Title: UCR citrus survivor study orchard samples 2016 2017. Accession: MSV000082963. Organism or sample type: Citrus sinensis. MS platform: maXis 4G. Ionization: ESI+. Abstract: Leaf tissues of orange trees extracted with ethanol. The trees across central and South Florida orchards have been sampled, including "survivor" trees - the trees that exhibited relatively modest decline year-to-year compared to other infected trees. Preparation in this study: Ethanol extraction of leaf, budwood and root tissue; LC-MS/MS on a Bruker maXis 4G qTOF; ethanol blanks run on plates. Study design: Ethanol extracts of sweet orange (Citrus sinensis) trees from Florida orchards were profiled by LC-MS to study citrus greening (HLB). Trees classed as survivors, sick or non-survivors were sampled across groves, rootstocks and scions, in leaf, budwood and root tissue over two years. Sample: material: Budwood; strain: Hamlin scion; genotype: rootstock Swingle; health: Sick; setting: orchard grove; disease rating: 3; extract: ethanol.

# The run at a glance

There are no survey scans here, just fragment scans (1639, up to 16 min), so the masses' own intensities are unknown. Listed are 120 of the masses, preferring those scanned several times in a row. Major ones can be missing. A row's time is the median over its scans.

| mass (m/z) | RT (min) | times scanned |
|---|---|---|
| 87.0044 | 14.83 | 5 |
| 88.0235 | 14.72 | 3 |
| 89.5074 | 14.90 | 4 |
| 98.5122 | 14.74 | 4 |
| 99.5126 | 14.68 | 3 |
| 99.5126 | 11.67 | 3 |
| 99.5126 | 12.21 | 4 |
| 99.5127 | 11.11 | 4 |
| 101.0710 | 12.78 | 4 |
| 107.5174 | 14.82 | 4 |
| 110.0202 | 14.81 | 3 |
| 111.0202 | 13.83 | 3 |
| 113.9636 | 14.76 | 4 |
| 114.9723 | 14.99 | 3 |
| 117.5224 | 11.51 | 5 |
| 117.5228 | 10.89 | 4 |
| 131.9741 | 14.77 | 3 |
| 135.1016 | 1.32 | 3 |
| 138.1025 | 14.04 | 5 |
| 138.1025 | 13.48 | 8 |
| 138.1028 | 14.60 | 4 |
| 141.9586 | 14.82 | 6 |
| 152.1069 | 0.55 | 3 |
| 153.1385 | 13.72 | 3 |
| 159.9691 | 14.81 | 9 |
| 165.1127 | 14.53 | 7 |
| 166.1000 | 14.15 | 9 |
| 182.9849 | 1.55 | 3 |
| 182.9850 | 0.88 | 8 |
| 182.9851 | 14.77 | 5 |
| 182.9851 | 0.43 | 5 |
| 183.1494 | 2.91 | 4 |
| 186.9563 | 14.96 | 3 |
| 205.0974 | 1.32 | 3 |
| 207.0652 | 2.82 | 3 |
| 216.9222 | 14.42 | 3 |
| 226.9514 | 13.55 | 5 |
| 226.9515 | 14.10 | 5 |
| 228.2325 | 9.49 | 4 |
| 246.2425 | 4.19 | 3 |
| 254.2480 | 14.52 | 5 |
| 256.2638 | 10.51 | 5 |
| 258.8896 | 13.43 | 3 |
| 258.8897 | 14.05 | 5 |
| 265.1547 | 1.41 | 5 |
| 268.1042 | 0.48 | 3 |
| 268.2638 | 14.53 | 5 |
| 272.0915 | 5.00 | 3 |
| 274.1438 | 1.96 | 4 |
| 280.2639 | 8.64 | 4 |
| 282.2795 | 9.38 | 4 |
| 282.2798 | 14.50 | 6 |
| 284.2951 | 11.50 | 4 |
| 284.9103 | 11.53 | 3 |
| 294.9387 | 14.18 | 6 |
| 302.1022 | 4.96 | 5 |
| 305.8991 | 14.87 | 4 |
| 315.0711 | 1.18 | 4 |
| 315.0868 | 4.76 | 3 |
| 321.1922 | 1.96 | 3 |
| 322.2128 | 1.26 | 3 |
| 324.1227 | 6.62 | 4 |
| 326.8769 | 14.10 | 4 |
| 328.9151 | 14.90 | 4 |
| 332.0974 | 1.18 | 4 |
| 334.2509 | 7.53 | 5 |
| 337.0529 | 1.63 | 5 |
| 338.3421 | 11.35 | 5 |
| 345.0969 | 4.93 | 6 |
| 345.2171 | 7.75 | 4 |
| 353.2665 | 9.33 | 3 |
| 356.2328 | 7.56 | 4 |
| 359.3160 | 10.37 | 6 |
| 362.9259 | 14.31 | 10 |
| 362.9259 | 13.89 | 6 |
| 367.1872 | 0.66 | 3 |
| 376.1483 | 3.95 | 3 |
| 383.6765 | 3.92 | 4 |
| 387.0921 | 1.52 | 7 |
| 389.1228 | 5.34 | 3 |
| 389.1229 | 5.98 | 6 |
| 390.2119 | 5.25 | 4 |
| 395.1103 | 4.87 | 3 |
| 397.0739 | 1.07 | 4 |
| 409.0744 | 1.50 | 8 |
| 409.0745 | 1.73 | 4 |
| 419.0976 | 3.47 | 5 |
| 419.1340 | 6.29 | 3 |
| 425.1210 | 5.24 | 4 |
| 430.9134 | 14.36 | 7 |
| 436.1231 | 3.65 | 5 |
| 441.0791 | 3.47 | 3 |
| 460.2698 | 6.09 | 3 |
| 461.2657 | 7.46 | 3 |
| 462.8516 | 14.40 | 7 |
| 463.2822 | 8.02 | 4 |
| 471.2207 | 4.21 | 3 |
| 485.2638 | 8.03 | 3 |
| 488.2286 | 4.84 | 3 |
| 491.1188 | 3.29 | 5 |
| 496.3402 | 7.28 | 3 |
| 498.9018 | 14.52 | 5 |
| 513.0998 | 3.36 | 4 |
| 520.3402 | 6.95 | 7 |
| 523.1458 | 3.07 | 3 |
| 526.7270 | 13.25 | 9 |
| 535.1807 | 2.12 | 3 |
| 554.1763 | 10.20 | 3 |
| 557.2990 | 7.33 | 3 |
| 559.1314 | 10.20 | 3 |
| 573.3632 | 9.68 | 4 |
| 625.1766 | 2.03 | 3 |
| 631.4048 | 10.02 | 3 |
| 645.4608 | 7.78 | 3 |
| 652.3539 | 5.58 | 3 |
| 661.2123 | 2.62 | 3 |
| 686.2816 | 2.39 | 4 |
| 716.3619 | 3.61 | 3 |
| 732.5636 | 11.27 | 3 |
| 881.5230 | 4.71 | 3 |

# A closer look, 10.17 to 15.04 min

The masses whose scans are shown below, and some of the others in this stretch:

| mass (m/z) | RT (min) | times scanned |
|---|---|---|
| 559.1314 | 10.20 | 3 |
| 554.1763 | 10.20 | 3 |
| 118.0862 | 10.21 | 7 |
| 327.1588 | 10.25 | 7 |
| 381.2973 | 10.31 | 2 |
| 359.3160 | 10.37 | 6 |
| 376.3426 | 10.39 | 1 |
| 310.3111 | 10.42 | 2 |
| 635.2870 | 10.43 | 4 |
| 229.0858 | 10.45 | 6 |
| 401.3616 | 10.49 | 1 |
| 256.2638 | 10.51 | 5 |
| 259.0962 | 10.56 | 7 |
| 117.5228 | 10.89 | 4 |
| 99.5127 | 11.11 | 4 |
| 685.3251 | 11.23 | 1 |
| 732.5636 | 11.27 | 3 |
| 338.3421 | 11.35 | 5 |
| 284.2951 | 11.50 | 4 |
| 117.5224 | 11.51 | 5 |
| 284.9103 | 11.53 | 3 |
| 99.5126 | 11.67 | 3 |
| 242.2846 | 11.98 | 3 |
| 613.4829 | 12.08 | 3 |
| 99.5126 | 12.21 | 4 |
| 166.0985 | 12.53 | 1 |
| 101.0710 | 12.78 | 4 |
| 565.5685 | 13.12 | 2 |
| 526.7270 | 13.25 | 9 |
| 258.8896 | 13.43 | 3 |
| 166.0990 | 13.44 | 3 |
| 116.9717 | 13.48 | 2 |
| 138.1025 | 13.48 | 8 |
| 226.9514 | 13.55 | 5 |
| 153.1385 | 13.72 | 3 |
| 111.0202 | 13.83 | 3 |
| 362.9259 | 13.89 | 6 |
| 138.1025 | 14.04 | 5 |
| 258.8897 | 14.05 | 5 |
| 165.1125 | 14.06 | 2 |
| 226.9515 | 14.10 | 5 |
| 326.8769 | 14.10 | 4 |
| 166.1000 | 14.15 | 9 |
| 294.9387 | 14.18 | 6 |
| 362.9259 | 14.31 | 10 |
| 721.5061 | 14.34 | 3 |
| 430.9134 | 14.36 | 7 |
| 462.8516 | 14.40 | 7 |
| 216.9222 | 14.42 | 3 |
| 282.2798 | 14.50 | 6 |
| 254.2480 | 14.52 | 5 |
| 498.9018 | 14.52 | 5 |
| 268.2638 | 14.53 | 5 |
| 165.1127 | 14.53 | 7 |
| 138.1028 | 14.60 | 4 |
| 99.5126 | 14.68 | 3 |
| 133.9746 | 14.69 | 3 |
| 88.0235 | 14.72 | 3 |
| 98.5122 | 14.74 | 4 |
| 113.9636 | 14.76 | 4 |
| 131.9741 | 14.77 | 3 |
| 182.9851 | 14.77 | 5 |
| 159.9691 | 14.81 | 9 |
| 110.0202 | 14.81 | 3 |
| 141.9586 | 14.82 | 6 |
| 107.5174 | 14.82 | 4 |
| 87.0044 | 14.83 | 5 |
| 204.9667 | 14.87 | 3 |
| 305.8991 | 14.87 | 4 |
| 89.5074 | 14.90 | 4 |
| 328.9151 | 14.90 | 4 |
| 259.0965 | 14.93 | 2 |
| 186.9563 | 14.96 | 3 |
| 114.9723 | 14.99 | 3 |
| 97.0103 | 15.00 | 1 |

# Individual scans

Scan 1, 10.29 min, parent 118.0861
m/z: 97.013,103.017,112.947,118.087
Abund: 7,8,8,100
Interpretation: Ion formula C5H12NO2+; adduct and structure open.

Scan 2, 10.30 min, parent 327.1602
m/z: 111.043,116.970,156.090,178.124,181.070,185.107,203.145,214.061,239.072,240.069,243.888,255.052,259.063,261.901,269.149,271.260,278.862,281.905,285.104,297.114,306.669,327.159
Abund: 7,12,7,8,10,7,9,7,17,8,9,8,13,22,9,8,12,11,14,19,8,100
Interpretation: Tentative composition C20H23O4+. A better scan would help confirm this.

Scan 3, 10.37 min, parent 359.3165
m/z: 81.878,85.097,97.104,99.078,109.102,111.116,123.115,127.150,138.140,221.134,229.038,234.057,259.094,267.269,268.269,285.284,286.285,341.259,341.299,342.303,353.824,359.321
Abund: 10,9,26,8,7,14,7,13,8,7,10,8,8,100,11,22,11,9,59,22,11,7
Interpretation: Ion formula C21H43O4+; adduct and structure open. A better scan would help confirm this. Some main peaks are unassigned, so the spectrum may be mixed.

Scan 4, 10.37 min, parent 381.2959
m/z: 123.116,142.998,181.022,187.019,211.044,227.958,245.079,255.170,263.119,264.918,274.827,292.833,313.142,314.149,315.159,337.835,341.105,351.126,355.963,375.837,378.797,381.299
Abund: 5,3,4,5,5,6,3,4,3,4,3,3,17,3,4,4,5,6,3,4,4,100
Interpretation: Ion formula C21H42NaO4+; adduct and structure open. Another ion of the same compound would help confirm this.

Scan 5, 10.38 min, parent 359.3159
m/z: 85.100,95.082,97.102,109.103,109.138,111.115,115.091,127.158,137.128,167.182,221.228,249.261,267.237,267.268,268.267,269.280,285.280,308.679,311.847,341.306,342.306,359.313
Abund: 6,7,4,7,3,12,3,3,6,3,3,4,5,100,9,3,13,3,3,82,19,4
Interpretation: Likely the lipid MG 18:0 (C21H42O4, [M+H]+). A better scan would help confirm this. Estimated probability 0.87.
Peak assignments: 359.313 = C21H43O4+ (precursor) | 341.306 = C21H41O3+ loss of H2O | 285.280 = C18H37O2+ loss of C3H6O2 | 267.268 = C18H35O+ loss of C3H8O3 | 97.102 = C7H13+ | 85.100 = C6H13+

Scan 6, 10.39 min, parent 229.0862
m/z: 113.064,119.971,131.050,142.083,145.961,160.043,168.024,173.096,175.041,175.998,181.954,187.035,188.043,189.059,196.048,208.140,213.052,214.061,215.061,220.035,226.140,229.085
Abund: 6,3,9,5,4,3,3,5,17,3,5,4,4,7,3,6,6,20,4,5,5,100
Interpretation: Ion formula C14H13O3+; adduct and structure open.

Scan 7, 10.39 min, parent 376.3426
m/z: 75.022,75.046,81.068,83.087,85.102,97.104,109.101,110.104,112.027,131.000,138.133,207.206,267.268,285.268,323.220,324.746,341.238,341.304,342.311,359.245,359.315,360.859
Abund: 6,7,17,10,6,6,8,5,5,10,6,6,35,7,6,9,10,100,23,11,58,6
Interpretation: Appears at about the same time as scan 5, and together they fit one molecule, C21H42O4, as [M+H]+ there and [M+NH4]+ here. A weak lead: MG 18:0, C21H42O4, [M+NH4]+. Estimated probability 0.57.
Peak assignments: 359.315 = C21H43O4+ loss of NH3 | 341.304 = C21H41O3+ loss of H2O + NH3 | 267.268 = C18H35O+ | 109.101 = C8H13+ | 85.102 = C6H13+ | 83.087 = C6H11+

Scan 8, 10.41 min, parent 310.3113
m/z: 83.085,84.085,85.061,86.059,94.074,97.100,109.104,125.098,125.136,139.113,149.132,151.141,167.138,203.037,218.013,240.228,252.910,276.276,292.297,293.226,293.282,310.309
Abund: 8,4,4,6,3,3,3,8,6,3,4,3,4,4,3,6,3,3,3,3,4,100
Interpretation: A weak lead: FA 20:1 amide, C20H39NO, [M+H]+.

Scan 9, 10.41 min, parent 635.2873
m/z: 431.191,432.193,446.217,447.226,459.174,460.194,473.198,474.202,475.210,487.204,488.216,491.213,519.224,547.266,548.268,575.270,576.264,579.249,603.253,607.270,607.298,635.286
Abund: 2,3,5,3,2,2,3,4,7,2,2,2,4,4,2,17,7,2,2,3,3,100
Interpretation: Likely formula C37H38N4O6 ([M+H]+, ion C37H39N4O6+). A better scan would help confirm this. Estimated probability 0.84.
Peak assignments: 635.286 = C37H39N4O6+ (precursor) | 579.249 = C35H35N2O6+ loss of C2H4N2 | 488.216 = C28H30N3O5+ | 431.191 = C21H27N4O6+

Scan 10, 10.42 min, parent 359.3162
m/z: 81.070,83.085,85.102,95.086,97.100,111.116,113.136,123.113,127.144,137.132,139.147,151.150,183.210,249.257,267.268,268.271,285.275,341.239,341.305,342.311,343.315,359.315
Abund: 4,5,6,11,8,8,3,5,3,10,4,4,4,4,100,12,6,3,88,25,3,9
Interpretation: Ion formula C21H43O4+; adduct and structure open. Estimated probability 1.00. Likely class: Glycerolipids.
Peak assignments: 359.315 = C21H43O4+ (precursor) | 341.305 = C21H41O3+ loss of H2O | 267.268 = C18H35O+ loss of C3H8O3 | 249.257 = C18H33+ | 183.210 = C13H27+ | 137.132 = C10H17+ | 111.116 = C8H15+ | 97.100 = C7H13+ | 95.086 = C7H11+ | 85.102 = C6H13+ | 83.085 = C6H11+ | 81.070 = C6H9+

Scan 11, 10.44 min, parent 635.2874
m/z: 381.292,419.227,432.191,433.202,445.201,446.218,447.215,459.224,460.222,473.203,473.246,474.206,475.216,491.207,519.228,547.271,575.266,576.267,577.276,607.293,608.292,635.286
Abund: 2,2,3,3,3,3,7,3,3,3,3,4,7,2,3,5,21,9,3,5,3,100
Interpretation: Likely formula C37H38N4O6 ([M+H]+, ion C37H39N4O6+). Estimated probability 0.87. Likely class: Tetrapyrroles and derivatives. A better scan would help confirm this.
Peak assignments: 635.286 = C37H39N4O6+ (precursor) | 607.293 = C36H39N4O5+ loss of CO | 577.276 = C35H37N4O4+ loss of C2H2O2 | 575.266 = C35H35N4O4+ loss of C2H4O2 | 547.271 = C34H35N4O3+ loss of C3H4O3 | 519.228 = C33H31N2O4+ | 460.222 = C27H30N3O4+ | 432.191 = C25H26N3O4+ | 419.227 = C21H31N4O5+

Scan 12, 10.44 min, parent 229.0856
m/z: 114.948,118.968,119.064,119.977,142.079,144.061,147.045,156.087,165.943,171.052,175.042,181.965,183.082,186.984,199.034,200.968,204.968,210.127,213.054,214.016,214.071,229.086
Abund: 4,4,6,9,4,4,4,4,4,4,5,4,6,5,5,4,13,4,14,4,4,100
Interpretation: Ion formula C14H13O3+; adduct and structure open.

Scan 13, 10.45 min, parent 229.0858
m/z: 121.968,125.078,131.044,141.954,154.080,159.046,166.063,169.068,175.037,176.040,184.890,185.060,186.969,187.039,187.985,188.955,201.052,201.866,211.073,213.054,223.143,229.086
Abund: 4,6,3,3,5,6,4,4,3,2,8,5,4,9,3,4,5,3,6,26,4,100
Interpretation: Likely formula C14H12O3 ([M+H]+, ion C14H13O3+).

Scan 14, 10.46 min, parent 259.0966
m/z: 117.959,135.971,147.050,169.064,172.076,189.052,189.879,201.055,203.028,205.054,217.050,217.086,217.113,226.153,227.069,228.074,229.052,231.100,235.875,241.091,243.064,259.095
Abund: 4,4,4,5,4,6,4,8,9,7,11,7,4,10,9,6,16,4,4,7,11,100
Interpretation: Ion formula C15H15O4+; adduct and structure open.

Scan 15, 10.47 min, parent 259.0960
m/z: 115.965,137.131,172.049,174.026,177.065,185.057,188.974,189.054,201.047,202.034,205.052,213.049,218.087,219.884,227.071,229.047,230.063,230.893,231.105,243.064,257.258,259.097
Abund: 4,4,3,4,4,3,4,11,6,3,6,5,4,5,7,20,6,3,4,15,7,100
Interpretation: Ion formula C15H15O4+; adduct and structure open.

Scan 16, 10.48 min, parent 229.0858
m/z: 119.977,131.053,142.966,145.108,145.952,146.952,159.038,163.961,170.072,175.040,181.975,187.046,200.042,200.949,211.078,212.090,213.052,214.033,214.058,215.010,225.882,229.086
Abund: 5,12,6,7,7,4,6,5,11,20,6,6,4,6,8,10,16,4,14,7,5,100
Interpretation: Likely formula C14H12O3 ([M+H]+, ion C14H13O3+).

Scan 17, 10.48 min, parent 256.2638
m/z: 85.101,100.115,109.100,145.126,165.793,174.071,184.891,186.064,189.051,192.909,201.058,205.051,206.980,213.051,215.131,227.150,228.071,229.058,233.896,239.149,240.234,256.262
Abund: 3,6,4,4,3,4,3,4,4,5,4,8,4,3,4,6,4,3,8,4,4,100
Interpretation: Tentative composition C16H34NO+.

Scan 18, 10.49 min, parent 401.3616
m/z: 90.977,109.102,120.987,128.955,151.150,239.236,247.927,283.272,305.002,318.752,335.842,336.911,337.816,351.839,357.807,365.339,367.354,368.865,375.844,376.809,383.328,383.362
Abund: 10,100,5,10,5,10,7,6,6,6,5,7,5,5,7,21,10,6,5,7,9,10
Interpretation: Tentative composition C24H49O4+. Estimated probability 0.82.
Peak assignments: 365.339 = C24H45O2+ loss of 2 H2O | 239.236 = C16H31O+ | 109.102 = C8H13+

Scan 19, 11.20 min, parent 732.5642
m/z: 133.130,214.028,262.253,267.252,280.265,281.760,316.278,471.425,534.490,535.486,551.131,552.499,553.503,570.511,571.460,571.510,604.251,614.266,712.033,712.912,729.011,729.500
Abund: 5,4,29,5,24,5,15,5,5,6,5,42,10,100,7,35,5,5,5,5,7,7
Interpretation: Likely formula C40H77NO10 ([M+H]+, ion C40H78NO10+). Estimated probability 0.91. Likely class: Sphingolipids.
Peak assignments: 571.510 = C38H67O3+ | 571.460 = C33H63O7+ | 570.511 = C34H68NO5+ | 552.499 = C34H66NO4+ | 535.486 = C38H63O+ | 534.490 = C34H64NO3+ | 280.265 = C18H34NO+ | 262.253 = C18H32N+

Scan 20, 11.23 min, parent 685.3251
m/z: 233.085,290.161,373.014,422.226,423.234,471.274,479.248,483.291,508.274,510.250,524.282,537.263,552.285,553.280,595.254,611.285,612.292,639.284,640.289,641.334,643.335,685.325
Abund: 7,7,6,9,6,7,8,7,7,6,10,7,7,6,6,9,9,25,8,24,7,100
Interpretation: Precursor loses CO2 to 641.334, C2H6O to 639.284, C5H8O4 to 553.280.

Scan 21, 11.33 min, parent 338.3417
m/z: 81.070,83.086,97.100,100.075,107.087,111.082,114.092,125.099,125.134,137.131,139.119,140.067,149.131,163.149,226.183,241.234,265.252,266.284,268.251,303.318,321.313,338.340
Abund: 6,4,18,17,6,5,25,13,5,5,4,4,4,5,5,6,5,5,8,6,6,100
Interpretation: Ion formula C22H44NO+; adduct and structure open. Estimated probability 0.98.
Peak assignments: 338.340 = C22H44NO+ (precursor) | 321.313 = C22H41O+ loss of NH3 | 266.284 = C18H36N+ loss of C4H8O | 265.252 = C18H33O+ loss of C4H11N | 163.149 = C12H19+ | 149.131 = C11H17+ | 137.131 = C10H17+ | 114.092 = C6H12NO+ | 100.075 = C5H10NO+ | 97.100 = C7H13+ | 83.086 = C6H11+ | 81.070 = C6H9+

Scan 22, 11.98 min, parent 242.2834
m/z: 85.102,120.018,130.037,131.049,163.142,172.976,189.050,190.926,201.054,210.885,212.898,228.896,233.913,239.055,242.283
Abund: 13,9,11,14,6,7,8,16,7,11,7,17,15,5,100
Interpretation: Tentative composition C16H36N+. A better scan would help confirm this.

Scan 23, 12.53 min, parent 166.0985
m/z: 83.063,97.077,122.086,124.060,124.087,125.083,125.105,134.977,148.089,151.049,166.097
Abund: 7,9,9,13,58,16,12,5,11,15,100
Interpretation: Likely formula C8H11N3O ([M+H]+, ion C8H12N3O+). A better scan would help confirm this. Estimated probability 0.82.
Peak assignments: 166.097 = C8H12N3O+ (precursor) | 124.087 = C6H10N3+ loss of C2H2O | 97.077 = C5H9N2+ loss of C3H3NO

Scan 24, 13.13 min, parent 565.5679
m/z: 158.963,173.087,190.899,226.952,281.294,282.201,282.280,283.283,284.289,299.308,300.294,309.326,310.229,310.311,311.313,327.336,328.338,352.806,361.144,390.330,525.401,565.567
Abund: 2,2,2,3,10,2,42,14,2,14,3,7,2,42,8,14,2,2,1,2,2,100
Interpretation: [M+H]+ of C36H72N2O2; probably N-[2-(hexadecanoylamino)ethyl]octadecanamide, CCCCCCCCCCCCCCCCCC(=O)NCCNC(=O)CCCCCCCCCCCCCCC or a near isomer. Estimated probability 0.74. Likely class: Fatty Acyls. A better scan would help confirm this.
Peak assignments: 565.567 = C36H73N2O2+ (precursor) | 327.336 = C20H43N2O+ | 310.311 = C20H40NO+ | 309.326 = C20H41N2+ | 282.280 = C18H36NO+ | 281.294 = C18H37N2+

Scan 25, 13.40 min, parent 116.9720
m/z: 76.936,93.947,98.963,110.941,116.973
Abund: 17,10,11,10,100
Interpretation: Tentative composition C2H3ClNaO2+.

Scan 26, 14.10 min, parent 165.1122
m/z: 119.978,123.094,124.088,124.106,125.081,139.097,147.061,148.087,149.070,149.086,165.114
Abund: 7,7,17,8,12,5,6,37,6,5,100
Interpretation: Ion formula C8H13N4+; adduct and structure open. Estimated probability 1.00.
Peak assignments: 165.114 = C8H13N4+ (precursor) | 148.087 = C8H10N3+ loss of NH3 | 139.097 = C6H11N4+ loss of C2H2 | 125.081 = C5H9N4+ loss of C3H4 | 124.088 = C6H10N3+ loss of C2H3N

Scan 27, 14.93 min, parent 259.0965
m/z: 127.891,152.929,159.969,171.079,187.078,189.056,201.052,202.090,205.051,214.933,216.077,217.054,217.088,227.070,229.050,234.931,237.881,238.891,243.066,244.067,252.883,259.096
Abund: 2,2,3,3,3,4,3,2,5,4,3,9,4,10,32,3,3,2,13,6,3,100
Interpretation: Ion formula C15H15O4+; adduct and structure open. Estimated probability 1.00. Likely class: Coumarins and derivatives.
Peak assignments: 259.096 = C15H15O4+ (precursor) | 243.066 = C14H11O4+ loss of CH4 | 229.050 = C13H9O4+ loss of C2H6 | 227.070 = C14H11O3+ loss of CH4O | 205.051 = C11H9O4+ loss of C4H6 | 189.056 = C11H9O3+ loss of C4H6O | 171.079 = C12H11O+ loss of C3H4O3
Chance of each structure for C15H14O4 [M+H]+: Xanthoxyletin, COc1c2c(cc3oc(=O)ccc13)OC(C)(C)C=C2 (10%) | Alloxanthoxyletin, COc1cc2oc(=O)ccc2c2c1C=CC(C)(C)O2 (7%) | 5-Methoxyseselin, COc1cc2c(c3oc(=O)ccc13)C=CC(C)(C)O2 (6%) | 4-methoxy-8,8-dimethylpyrano[2,3-f]chromen-2-one, COc1cc(=O)oc2c3c(ccc12)OC(C)(C)C=C3 (5%) | none of these (72%)

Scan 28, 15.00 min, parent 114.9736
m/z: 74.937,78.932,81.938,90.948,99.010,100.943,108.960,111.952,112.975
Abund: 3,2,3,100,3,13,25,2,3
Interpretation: Reads as inorganic or metal-containing ion. Estimated probability 0.80.

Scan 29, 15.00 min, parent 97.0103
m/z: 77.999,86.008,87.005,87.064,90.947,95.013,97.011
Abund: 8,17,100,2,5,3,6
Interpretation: Tentative composition C2H3F2O2+. A better scan would help confirm this. Some main peaks are unassigned, so the spectrum may be mixed.

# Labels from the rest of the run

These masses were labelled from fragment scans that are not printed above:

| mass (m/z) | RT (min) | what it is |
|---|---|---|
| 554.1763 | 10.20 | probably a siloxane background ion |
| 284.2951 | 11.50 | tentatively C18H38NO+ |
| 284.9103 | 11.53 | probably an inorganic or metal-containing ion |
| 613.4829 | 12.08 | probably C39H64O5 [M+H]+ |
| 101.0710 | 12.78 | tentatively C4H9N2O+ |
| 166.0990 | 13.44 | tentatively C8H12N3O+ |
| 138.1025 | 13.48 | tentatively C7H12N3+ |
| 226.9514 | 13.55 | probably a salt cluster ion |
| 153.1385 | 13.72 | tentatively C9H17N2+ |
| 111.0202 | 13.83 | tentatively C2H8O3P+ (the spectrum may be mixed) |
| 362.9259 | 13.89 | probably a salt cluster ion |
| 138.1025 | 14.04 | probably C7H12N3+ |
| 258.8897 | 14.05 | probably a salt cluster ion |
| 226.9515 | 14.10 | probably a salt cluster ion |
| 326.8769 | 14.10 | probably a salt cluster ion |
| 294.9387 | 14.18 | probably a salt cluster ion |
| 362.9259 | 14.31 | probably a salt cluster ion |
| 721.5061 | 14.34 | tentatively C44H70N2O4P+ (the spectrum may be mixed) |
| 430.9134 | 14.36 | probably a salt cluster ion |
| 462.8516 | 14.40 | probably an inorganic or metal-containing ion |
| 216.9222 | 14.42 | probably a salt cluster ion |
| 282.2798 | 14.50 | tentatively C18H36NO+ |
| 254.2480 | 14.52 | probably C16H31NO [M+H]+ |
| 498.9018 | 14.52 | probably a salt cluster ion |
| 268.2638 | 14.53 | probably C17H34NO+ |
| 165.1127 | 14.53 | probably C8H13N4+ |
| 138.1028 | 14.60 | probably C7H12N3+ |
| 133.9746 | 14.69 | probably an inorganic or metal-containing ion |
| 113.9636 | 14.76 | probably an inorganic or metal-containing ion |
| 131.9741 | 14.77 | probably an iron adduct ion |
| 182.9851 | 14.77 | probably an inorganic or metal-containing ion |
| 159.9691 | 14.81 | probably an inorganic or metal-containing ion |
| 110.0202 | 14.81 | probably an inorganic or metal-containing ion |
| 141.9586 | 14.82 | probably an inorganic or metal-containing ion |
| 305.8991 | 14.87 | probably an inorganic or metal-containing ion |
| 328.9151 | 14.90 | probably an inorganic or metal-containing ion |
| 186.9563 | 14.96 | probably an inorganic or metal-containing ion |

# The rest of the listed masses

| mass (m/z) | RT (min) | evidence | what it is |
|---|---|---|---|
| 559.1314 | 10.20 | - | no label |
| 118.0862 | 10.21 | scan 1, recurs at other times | probably C5H12NO2+ (perhaps background, or a peak's tail) |
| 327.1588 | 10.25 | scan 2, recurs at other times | tentatively C20H23O4+ (perhaps background, or a peak's tail) |
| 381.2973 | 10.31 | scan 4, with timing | probably [M+Na]+ of the molecule that gives 359.3160 (likely MG 18:0) |
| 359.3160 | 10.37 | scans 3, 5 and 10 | likely MG 18:0, C21H42O4 [M+H]+ |
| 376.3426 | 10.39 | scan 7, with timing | probably [M+NH4]+ of the molecule that gives 359.3160 (likely MG 18:0) |
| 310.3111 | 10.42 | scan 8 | tentatively FA 20:1 amide, C20H39NO [M+H]+ |
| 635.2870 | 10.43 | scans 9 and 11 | probably C37H38N4O6 [M+H]+ |
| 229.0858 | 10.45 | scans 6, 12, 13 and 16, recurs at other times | probably C14H12O3 [M+H]+ (perhaps background, or a peak's tail) |
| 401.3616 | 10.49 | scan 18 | tentatively C24H49O4+ |
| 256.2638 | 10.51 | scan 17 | tentatively C16H34NO+ |
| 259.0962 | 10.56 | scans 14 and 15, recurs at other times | probably C15H15O4+ (perhaps background, or a peak's tail) |
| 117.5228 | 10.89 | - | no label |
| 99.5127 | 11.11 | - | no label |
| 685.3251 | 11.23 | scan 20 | no label |
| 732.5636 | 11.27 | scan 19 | probably C40H77NO10 [M+H]+ |
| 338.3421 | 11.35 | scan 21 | C22H44NO+ |
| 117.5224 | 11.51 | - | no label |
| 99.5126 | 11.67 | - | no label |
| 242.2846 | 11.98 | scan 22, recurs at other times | tentatively C16H36N+ (perhaps background, or a peak's tail) |
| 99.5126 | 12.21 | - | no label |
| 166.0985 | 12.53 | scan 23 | probably C8H11N3O [M+H]+ |
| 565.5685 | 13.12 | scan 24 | likely N-[2-(hexadecanoylamino)ethyl]octadecanamide or an isomer, C36H72N2O2 [M+H]+, usually a lab contaminant |
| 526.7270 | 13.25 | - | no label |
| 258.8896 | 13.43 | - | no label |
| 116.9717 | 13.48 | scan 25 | tentatively C2H3ClNaO2+ |
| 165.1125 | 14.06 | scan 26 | C8H13N4+ |
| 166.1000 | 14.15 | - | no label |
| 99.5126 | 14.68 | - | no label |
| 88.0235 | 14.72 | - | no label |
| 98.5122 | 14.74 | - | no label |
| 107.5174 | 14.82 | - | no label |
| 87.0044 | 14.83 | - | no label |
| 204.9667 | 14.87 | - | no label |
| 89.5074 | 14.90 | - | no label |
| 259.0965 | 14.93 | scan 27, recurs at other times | C15H15O4+ (perhaps background, or a peak's tail) |
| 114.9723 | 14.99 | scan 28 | probably an inorganic or metal-containing ion |
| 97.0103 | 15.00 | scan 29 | tentatively C2H3F2O2+ (the spectrum may be mixed) |

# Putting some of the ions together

- At 10.37 min, 3 masses probably come from one molecule, likely MG 18:0 (C21H42O4): 359.3160 [M+H]+, 381.2973 [M+Na]+ and 376.3426 [M+NH4]+.